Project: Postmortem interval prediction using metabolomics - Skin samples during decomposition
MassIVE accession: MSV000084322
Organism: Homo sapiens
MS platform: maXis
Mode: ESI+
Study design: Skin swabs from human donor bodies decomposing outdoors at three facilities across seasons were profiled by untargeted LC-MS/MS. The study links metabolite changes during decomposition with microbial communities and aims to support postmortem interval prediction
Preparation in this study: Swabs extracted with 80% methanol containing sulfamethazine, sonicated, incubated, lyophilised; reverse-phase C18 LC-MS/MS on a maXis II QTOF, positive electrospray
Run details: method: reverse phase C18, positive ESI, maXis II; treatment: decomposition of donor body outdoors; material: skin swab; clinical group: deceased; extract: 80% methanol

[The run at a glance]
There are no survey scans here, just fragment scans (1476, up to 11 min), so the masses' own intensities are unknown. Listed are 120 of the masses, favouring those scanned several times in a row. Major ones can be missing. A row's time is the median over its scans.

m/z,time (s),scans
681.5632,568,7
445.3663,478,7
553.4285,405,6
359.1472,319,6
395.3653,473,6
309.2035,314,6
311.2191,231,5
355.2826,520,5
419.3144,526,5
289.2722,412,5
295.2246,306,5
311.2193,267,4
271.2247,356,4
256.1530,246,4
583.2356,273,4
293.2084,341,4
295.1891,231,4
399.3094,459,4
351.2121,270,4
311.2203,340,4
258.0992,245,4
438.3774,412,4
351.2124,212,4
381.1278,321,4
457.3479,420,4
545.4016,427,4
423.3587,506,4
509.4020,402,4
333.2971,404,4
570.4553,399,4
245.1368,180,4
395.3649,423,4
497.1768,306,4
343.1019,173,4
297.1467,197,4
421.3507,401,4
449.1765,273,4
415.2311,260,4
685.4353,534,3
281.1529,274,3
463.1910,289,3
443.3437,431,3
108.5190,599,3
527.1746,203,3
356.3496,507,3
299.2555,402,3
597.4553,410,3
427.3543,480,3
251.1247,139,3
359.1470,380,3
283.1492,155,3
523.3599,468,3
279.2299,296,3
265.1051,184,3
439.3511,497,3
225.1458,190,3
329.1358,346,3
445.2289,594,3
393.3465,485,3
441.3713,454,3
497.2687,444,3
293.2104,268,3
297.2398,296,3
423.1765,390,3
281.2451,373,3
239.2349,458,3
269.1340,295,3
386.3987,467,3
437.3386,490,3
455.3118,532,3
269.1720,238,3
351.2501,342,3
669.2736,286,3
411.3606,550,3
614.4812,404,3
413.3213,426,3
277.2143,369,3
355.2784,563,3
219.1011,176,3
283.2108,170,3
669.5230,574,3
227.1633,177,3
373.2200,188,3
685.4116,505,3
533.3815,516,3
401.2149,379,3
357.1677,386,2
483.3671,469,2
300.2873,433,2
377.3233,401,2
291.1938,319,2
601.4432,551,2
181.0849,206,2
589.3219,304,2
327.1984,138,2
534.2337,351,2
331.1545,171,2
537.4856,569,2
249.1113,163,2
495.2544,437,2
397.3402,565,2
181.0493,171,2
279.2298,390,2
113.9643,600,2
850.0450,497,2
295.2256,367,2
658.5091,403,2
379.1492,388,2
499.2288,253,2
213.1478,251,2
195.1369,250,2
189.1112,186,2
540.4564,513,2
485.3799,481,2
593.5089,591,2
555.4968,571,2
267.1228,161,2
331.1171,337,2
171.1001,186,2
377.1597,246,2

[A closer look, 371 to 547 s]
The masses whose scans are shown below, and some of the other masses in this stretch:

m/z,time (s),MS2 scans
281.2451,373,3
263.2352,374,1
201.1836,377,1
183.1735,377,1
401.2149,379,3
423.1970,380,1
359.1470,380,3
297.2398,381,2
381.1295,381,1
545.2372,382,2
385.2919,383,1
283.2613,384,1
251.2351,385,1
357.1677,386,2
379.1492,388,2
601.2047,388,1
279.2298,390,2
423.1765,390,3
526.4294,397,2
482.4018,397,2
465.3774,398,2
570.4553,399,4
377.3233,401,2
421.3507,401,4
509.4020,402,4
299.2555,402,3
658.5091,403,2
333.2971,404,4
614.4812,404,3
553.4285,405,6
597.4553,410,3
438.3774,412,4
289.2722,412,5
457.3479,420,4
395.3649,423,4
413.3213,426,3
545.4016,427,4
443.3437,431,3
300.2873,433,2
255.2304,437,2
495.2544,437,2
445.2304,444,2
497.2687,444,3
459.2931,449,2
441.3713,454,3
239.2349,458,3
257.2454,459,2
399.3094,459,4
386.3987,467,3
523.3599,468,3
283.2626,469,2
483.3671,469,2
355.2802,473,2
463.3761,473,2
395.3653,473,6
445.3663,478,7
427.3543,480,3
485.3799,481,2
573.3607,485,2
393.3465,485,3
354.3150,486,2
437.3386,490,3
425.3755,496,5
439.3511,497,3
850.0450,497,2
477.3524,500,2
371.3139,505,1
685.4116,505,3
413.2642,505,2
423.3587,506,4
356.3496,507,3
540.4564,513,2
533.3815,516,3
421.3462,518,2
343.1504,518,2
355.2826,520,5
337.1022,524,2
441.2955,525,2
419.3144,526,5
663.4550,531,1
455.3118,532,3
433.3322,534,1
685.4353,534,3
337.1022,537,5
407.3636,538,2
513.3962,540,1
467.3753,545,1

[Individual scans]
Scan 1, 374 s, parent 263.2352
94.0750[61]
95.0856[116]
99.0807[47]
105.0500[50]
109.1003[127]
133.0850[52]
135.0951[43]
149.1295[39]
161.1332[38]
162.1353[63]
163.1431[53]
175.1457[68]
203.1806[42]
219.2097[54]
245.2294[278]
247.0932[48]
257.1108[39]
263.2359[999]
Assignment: Composition C18H31O+; not identified further.

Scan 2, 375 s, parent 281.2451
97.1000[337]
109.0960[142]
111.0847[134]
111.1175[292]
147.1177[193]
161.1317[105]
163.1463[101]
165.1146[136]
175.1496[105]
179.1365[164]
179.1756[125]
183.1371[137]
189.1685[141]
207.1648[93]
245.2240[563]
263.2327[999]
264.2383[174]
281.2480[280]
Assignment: Tentative composition C18H33O2+.

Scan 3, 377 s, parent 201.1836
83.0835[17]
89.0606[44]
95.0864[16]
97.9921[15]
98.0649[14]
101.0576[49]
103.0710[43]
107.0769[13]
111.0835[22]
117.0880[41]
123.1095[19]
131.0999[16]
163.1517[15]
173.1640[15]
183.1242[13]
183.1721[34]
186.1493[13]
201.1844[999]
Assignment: Composition C12H25O2+; not identified further. A better scan would help confirm this.

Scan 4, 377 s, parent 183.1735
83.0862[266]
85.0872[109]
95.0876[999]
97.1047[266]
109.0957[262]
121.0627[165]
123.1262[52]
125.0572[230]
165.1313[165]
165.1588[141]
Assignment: Composition C12H23O+; not identified further. A better scan would help confirm this. Much of the strong signal is not assigned to this ion.

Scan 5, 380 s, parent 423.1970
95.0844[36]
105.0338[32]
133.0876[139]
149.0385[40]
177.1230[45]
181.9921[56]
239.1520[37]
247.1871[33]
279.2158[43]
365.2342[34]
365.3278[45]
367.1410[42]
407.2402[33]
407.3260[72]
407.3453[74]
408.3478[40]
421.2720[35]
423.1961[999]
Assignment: Tentative composition C20H32NaO8+. This ion alone may not settle the call.

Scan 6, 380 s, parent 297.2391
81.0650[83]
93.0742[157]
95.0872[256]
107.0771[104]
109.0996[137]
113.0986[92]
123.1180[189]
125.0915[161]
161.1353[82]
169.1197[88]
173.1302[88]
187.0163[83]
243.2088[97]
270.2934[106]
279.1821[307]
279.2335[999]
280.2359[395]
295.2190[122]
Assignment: Composition C18H33O3+; not identified further. A better scan would help confirm this. Estimated probability 0.96.
Assigned peaks: 95.0872 = C7H11+; 109.0996 = C8H13+ (loss of C10H20O3); 123.1180 = C9H15+ (loss of C9H18O3); 243.2088 = C18H27+ (loss of 3 H2O); 279.2335 = C18H31O2+ (loss of H2O)

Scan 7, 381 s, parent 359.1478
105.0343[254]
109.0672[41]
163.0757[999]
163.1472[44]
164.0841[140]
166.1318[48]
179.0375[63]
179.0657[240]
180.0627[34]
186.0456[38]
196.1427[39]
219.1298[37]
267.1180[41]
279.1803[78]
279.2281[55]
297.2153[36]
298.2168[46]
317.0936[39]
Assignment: Ion C20H23O6+, likely [M+H]+ of C20H22O6; structure open. A better scan would help confirm this. Estimated probability 0.84.
Assigned peaks: 105.0343 = C7H5O+; 163.0757 = C10H11O2+ (loss of C10H12O4); 163.1472 = C12H19+ (loss of C8H4O6)

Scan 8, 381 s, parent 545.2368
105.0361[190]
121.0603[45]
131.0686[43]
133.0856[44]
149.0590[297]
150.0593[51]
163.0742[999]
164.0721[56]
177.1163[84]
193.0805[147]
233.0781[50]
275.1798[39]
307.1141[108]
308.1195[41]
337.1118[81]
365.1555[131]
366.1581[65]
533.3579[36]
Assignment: Ion C29H37O10+, likely [M+H]+ of C29H36O10; structure open. This ion alone may not settle the call. Estimated probability 0.75.
Assigned peaks: 131.0686 = C6H11O3+; 133.0856 = C6H13O3+; 149.0590 = C9H9O2+; 163.0742 = C10H11O2+; 337.1118 = C13H21O10+; 365.1555 = C26H21O2+

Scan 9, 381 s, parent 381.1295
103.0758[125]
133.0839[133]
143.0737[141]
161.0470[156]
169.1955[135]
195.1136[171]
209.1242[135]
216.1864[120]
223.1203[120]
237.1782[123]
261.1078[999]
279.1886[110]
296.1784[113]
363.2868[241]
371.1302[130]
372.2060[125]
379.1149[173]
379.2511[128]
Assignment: Appears at about the same time as scan 7, and the two masses fit one molecule, C20H22O6, as [M+H]+ there and [M+Na]+ here. That would make the ion C20H22NaO6+.

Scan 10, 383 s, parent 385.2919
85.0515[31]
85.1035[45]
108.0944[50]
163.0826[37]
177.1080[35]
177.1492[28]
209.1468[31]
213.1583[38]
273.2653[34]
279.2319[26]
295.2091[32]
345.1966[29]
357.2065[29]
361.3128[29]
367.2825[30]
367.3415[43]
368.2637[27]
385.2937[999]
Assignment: Tentative composition C22H41O5+. A better scan would help confirm this.

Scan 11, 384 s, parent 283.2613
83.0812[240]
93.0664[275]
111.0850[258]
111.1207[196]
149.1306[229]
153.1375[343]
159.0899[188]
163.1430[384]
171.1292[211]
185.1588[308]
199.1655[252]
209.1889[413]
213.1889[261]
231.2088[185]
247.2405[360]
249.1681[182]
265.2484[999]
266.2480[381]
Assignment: Composition C18H35O2+; not identified further. A better scan would help confirm this. Much of the strong signal is not assigned to this ion.

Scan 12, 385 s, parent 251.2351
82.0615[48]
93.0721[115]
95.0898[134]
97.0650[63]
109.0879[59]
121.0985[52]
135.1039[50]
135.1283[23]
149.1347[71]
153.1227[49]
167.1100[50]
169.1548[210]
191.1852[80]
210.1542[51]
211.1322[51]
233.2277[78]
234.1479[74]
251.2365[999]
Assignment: Composition C17H31O+; not identified further. A better scan would help confirm this.

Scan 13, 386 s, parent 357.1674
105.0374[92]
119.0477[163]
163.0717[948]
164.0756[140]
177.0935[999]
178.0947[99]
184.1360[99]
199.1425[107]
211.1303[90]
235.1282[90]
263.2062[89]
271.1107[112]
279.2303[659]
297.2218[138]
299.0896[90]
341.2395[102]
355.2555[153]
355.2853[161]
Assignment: Tentative composition C21H25O5+. A better scan would help confirm this. Much of the strong signal is not assigned to this ion.

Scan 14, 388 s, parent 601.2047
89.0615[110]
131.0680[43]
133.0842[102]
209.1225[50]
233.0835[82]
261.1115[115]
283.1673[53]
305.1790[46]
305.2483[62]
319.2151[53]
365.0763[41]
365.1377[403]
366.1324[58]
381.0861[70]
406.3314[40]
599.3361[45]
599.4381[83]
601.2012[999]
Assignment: Tentative composition C32H34NaO10+. This ion alone may not settle the call. Estimated probability 0.55.
Assigned peaks: 89.0615 = C4H9O2+; 133.0842 = C6H13O3+; 233.0835 = C13H13O4+; 365.0763 = C22H14NaO4+; 381.0861 = C17H17O10+; 601.2012 = precursor

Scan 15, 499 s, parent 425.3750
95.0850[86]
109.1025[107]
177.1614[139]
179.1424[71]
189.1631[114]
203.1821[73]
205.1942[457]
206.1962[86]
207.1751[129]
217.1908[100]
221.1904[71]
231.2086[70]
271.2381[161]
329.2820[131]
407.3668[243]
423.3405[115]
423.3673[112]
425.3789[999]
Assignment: Composition C30H49O+; not identified further. Estimated probability 0.99.
Assigned peaks: 95.0850 = C7H11+; 109.1025 = C8H13+; 179.1424 = C12H19O+; 189.1631 = C14H21+; 205.1942 = C15H25+; 207.1751 = C14H23O+; 221.1904 = C15H25O+; 231.2086 = C17H27+ (loss of C13H22O); 329.2820 = C23H37O+ (loss of C7H12); 407.3668 = C30H47+ (loss of H2O); 425.3789 = precursor

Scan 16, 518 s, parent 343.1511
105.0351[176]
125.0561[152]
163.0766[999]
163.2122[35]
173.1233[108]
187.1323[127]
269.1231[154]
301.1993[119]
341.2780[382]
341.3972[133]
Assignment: Likely Di(propylene glycol) dibenzoate, CC(COCC(C)OC(=O)c1ccccc1)OC(=O)c1ccccc1 (C20H22O5, [M+H]+). Estimated probability 0.77.
Assigned peaks: 105.0351 = C7H5O+ benzoyl; 163.0766 = C10H11O2+ (*CC(C)OC(=O)c1ccccc1)
Chance of each structure for C20H22O5 [M+H]+: Di(propylene glycol) dibenzoate, CC(COCC(C)OC(=O)c1ccccc1)OC(=O)c1ccccc1 77%; something else 23%

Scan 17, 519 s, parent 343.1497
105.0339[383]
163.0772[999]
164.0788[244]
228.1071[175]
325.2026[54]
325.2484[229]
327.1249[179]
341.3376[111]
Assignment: Tentatively Di(propylene glycol) dibenzoate, CC(COCC(C)OC(=O)c1ccccc1)OC(=O)c1ccccc1 (C20H22O5, [M+H]+). A better scan would help confirm this. Estimated probability 0.67.
Assigned peaks: 105.0339 = C7H5O+; 163.0772 = C10H11O2+ (loss of C10H12O3); 327.1249 = C19H19O5+ (loss of CH4)
Chance of each structure for C20H22O5 [M+H]+: Di(propylene glycol) dibenzoate, CC(COCC(C)OC(=O)c1ccccc1)OC(=O)c1ccccc1 67%; 2-(2-benzoyloxypropoxy)propyl benzoate, CC(COC(=O)c1ccccc1)OCC(C)OC(=O)c1ccccc1 7%; 3-(3-benzoyloxypropoxy)propyl benzoate, O=C(OCCCOCCCOC(=O)c1ccccc1)c1ccccc1 6%; something else 20%

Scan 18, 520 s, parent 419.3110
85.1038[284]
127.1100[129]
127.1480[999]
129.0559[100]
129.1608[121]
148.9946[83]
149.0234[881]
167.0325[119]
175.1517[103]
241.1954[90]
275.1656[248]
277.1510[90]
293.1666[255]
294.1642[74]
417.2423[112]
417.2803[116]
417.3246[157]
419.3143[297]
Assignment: Tentative composition C26H43O4+. Estimated probability 0.69. Class: Benzene and substituted derivatives.
Assigned peaks: 127.1100 = C8H15O+; 127.1480 = C9H19+; 129.0559 = C6H9O3+; 149.0234 = C8H5O3+; 167.0325 = C8H7O4+; 241.1954 = C18H25+ (loss of C8H18O4); 275.1656 = C17H23O3+ (loss of C9H20O); 419.3143 = precursor
Chance of each structure for C26H42O4 [M+H]+: Diisononyl phthalate, CC(C)CCCCCCOC(=O)c1ccccc1C(=O)OCCCCCCC(C)C 13%; Bis(3,5,5-trimethylhexyl) phthalate, CC(CCOC(=O)c1ccccc1C(=O)OCCC(C)CC(C)(C)C)CC(C)(C)C 7%; something else 80%

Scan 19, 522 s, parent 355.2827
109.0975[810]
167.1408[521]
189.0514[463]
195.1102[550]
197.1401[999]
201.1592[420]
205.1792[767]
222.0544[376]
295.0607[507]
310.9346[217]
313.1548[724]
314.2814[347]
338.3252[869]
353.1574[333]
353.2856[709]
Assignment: Tentative composition C21H39O4+. A better scan would help confirm this.

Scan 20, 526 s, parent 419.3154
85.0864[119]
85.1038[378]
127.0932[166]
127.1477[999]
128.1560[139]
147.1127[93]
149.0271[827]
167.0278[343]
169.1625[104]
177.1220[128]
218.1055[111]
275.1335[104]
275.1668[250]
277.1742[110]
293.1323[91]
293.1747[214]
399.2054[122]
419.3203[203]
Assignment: Composition C26H43O4+; not identified further. Much of the strong signal is not assigned to this ion.

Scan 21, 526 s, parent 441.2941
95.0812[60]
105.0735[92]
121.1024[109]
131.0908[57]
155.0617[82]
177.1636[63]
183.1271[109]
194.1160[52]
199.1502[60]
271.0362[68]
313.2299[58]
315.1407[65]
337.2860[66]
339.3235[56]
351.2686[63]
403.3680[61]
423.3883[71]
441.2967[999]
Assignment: Composition C26H42NaO4+; not identified further. This ion alone may not settle the call.

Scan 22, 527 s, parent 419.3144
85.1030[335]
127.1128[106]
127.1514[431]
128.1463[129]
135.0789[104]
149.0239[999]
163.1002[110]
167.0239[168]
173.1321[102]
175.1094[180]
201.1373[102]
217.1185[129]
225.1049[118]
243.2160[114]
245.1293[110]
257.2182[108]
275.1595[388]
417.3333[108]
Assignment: Tentative composition C26H43O4+.

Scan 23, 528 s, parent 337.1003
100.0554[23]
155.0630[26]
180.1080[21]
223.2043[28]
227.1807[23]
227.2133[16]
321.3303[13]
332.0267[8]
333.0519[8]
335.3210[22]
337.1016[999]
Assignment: Tentative composition C18H18NaO5+. This ion alone may not settle the call.

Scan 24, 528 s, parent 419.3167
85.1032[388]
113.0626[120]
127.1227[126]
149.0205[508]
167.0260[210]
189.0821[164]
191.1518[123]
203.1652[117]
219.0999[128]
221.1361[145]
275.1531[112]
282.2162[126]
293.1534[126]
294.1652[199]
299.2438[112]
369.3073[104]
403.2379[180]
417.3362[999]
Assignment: Composition C26H43O4+; not identified further. A better scan would help confirm this. Much of the strong signal is not assigned to this ion.

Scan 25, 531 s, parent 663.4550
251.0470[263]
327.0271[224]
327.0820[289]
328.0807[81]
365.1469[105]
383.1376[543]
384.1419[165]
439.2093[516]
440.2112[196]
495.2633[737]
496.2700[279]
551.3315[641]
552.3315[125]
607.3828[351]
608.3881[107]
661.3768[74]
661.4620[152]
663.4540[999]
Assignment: Likely Tris(2,4-di-tert-butylphenyl)phosphate, CC(C)(C)c1ccc(OP(=O)(Oc2ccc(C(C)(C)C)cc2C(C)(C)C)Oc2ccc(C(C)(C)C)cc2C(C)(C)C)c(C(C)(C)C)c1 (C42H63O4P, [M+H]+). Estimated probability 0.77. Class: Organic phosphoric acids and derivatives.
Assigned peaks: 383.1376 = C22H24O4P+; 495.2633 = C30H40O4P+ (loss of C12H24); 551.3315 = C34H48O4P+ (loss of C8H16); 663.4540 = precursor
Chance of each structure for C42H63O4P [M+H]+: Tris(2,4-di-tert-butylphenyl)phosphate, CC(C)(C)c1ccc(OP(=O)(Oc2ccc(C(C)(C)C)cc2C(C)(C)C)Oc2ccc(C(C)(C)C)cc2C(C)(C)C)c(C(C)(C)C)c1 77%; something else 23%

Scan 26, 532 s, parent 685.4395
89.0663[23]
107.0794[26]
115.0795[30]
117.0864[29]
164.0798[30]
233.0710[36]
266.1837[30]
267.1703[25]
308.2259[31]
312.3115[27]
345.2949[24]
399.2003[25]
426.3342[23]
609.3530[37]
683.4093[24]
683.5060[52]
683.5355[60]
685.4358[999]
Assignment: Appears at about the same time as scan 25, and together they fit one molecule, C42H63O4P, as [M+H]+ there and [M+Na]+ here. That would make the ion C42H63NaO4P+.

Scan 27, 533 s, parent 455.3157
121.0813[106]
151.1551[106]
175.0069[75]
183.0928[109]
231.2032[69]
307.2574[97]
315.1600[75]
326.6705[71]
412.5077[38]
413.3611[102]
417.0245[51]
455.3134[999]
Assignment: Composition C27H44NaO4+; not identified further. This ion alone may not settle the call.

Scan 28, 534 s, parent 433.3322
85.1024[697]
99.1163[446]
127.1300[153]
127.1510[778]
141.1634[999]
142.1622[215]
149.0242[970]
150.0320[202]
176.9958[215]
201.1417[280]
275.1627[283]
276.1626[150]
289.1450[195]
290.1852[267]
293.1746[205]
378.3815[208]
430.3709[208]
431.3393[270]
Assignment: Ion C27H45O4+, likely [M+H]+ of C27H44O4; structure open. Estimated probability 0.93.
Assigned peaks: 85.1024 = C6H13+; 99.1163 = C7H15+; 141.1634 = C10H21+; 149.0242 = C8H5O3+; 275.1627 = C17H23O3+ (loss of C10H22O); 293.1746 = C17H25O4+ (loss of C10H20)
Chance of each structure for C27H44O4 [M+H]+: CC(CCCOC(=O)c1ccccc1C(=O)OCCC(C)CC(C)(C)C)CC(C)(C)C (in silico) 11%; something else 89%

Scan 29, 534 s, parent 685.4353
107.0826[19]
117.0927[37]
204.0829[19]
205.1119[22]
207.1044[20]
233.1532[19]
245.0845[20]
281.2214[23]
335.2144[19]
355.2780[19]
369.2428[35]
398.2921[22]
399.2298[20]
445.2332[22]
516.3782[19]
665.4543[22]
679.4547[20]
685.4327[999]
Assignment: Appears at about the same time as scan 25, and the two masses fit one molecule, C42H63O4P, as [M+H]+ there and [M+Na]+ here. The ion is then C42H63NaO4P+.

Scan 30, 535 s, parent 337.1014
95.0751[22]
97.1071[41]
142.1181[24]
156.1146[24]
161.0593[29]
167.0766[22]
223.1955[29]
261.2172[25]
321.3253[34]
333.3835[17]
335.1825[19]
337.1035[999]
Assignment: Tentative composition C18H18NaO5+. This ion alone may not settle the call.

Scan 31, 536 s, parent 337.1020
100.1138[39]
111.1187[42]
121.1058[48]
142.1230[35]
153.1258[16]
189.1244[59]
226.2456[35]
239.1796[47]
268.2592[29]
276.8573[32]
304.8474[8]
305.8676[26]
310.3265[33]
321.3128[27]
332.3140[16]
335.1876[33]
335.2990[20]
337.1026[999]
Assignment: Tentative composition C18H18NaO5+. This ion alone may not settle the call.

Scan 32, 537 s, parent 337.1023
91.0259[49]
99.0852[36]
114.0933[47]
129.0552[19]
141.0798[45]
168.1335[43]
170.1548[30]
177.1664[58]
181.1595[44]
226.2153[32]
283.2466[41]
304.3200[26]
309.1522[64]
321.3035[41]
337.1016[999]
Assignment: Tentative composition C18H18NaO5+. This ion alone may not settle the call.

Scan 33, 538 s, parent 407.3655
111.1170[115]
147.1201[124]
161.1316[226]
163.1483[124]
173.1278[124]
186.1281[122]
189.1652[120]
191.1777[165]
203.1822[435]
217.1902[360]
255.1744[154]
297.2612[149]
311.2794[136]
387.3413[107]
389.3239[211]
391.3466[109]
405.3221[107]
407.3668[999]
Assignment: Tentative composition C30H47+. A better scan would help confirm this. Much of the strong signal is not assigned to this ion.

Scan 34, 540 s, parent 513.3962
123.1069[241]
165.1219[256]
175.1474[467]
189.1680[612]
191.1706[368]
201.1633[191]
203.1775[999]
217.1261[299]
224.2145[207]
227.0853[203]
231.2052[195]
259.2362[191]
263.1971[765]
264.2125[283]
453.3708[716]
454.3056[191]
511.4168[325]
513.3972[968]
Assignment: Composition C33H53O4+; not identified further. A better scan would help confirm this. Much of the strong signal is not assigned to this ion.

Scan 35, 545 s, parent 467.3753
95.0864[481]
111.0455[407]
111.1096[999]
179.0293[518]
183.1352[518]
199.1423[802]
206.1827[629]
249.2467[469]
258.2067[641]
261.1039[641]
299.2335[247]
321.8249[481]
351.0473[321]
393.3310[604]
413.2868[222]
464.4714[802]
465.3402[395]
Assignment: By mass alone: 111.0455 C6H7O2+, 95.0864 C7H11+. No formula scored well. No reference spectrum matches.

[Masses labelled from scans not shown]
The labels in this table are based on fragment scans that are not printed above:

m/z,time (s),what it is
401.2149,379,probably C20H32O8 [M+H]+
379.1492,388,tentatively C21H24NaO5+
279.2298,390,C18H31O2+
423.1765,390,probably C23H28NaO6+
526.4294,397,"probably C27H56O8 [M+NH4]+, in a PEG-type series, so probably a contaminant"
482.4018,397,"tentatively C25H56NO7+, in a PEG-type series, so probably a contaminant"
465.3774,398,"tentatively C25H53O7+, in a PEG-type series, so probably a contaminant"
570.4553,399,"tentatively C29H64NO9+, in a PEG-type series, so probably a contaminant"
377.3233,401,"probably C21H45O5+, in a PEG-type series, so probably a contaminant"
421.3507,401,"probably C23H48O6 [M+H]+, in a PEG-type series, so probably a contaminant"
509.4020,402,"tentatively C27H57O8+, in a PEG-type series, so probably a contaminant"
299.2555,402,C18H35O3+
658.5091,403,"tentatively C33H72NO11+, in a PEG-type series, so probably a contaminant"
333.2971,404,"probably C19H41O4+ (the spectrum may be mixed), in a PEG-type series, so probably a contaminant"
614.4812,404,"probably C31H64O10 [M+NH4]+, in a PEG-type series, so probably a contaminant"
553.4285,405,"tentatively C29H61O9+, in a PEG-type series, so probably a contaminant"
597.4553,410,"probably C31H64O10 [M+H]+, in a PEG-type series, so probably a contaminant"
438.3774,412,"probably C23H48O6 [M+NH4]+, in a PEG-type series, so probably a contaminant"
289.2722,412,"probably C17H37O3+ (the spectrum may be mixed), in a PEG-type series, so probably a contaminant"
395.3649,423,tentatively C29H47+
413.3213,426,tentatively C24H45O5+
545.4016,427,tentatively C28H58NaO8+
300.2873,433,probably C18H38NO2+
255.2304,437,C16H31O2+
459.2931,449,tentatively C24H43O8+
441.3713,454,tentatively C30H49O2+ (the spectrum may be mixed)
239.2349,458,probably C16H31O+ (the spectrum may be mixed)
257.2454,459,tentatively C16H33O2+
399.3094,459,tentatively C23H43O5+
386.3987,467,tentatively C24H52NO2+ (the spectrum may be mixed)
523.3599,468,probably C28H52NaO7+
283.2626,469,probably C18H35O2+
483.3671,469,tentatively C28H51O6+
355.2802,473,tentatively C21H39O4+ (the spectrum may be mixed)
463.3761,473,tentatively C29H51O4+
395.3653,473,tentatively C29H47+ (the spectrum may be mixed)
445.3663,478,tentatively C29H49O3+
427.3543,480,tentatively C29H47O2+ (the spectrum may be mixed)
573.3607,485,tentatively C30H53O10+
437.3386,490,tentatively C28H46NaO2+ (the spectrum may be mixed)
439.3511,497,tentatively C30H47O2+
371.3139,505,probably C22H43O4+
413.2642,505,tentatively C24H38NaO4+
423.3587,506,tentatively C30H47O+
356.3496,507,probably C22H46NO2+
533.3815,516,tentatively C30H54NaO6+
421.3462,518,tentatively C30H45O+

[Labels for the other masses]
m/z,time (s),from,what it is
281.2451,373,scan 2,tentatively C18H33O2+
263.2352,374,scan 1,probably C18H31O+
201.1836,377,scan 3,probably C12H25O2+
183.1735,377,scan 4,probably C12H23O+ (the spectrum may be mixed)
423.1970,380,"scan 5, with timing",probably [M+Na]+ of the molecule that gives 401.2149 (C20H32O8)
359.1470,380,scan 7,probably C20H22O6 [M+H]+
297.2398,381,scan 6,probably C18H33O3+
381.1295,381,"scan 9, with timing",probably [M+Na]+ of the molecule that gives 359.1470 (C20H22O6)
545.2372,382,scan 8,probably C29H36O10 [M+H]+
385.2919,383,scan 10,tentatively C22H41O5+
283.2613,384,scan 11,probably C18H35O2+ (the spectrum may be mixed)
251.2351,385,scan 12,probably C17H31O+
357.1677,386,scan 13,tentatively C21H25O5+ (the spectrum may be mixed)
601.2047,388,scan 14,tentatively C32H34NaO10+
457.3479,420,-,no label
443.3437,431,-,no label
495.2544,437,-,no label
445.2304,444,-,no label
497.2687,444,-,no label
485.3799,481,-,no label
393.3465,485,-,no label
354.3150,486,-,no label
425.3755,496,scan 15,C30H49O+
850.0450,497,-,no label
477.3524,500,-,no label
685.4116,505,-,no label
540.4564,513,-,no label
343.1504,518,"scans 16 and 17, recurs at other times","likely Di(propylene glycol) dibenzoate, C20H22O5 [M+H]+, usually a lab contaminant (perhaps background, or a peak's tail)"
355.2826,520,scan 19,tentatively C21H39O4+
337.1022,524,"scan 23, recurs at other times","tentatively C18H18NaO5+ (perhaps background, or a peak's tail)"
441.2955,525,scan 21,probably C26H42NaO4+
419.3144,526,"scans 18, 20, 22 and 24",tentatively C26H43O4+
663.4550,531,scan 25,"likely Tris(2,4-di-tert-butylphenyl)phosphate, C42H63O4P [M+H]+, usually a lab contaminant"
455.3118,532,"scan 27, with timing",probably [M+Na]+ of the molecule that gives 433.3322 (C27H44O4)
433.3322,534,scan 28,probably C27H44O4 [M+H]+
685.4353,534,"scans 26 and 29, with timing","probably [M+Na]+ of the molecule that gives 663.4550 (likely Tris(2,4-di-tert-butylphenyl)phosphate), usually a lab contaminant"
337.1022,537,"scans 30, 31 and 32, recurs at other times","tentatively C18H18NaO5+ (perhaps background, or a peak's tail)"
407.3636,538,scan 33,tentatively C30H47+ (the spectrum may be mixed)
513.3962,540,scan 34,probably C33H53O4+ (the spectrum may be mixed)
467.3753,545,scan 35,no label

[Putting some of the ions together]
- At 379 s, 2 masses probably come from one molecule, C20H32O8: 401.2149 [M+H]+ and 423.1970 [M+Na]+.
- At 380 s, 2 masses probably come from one molecule, C20H22O6: 359.1470 [M+H]+ and 381.1295 [M+Na]+.
- At 531 s, 2 masses probably come from one molecule, likely Tris(2,4-di-tert-butylphenyl)phosphate (C42H63O4P), usually a lab contaminant: 663.4550 [M+H]+ and 685.4353 [M+Na]+.
- At 534 s, 2 masses probably come from one molecule, C27H44O4: 433.3322 [M+H]+ and 455.3118 [M+Na]+.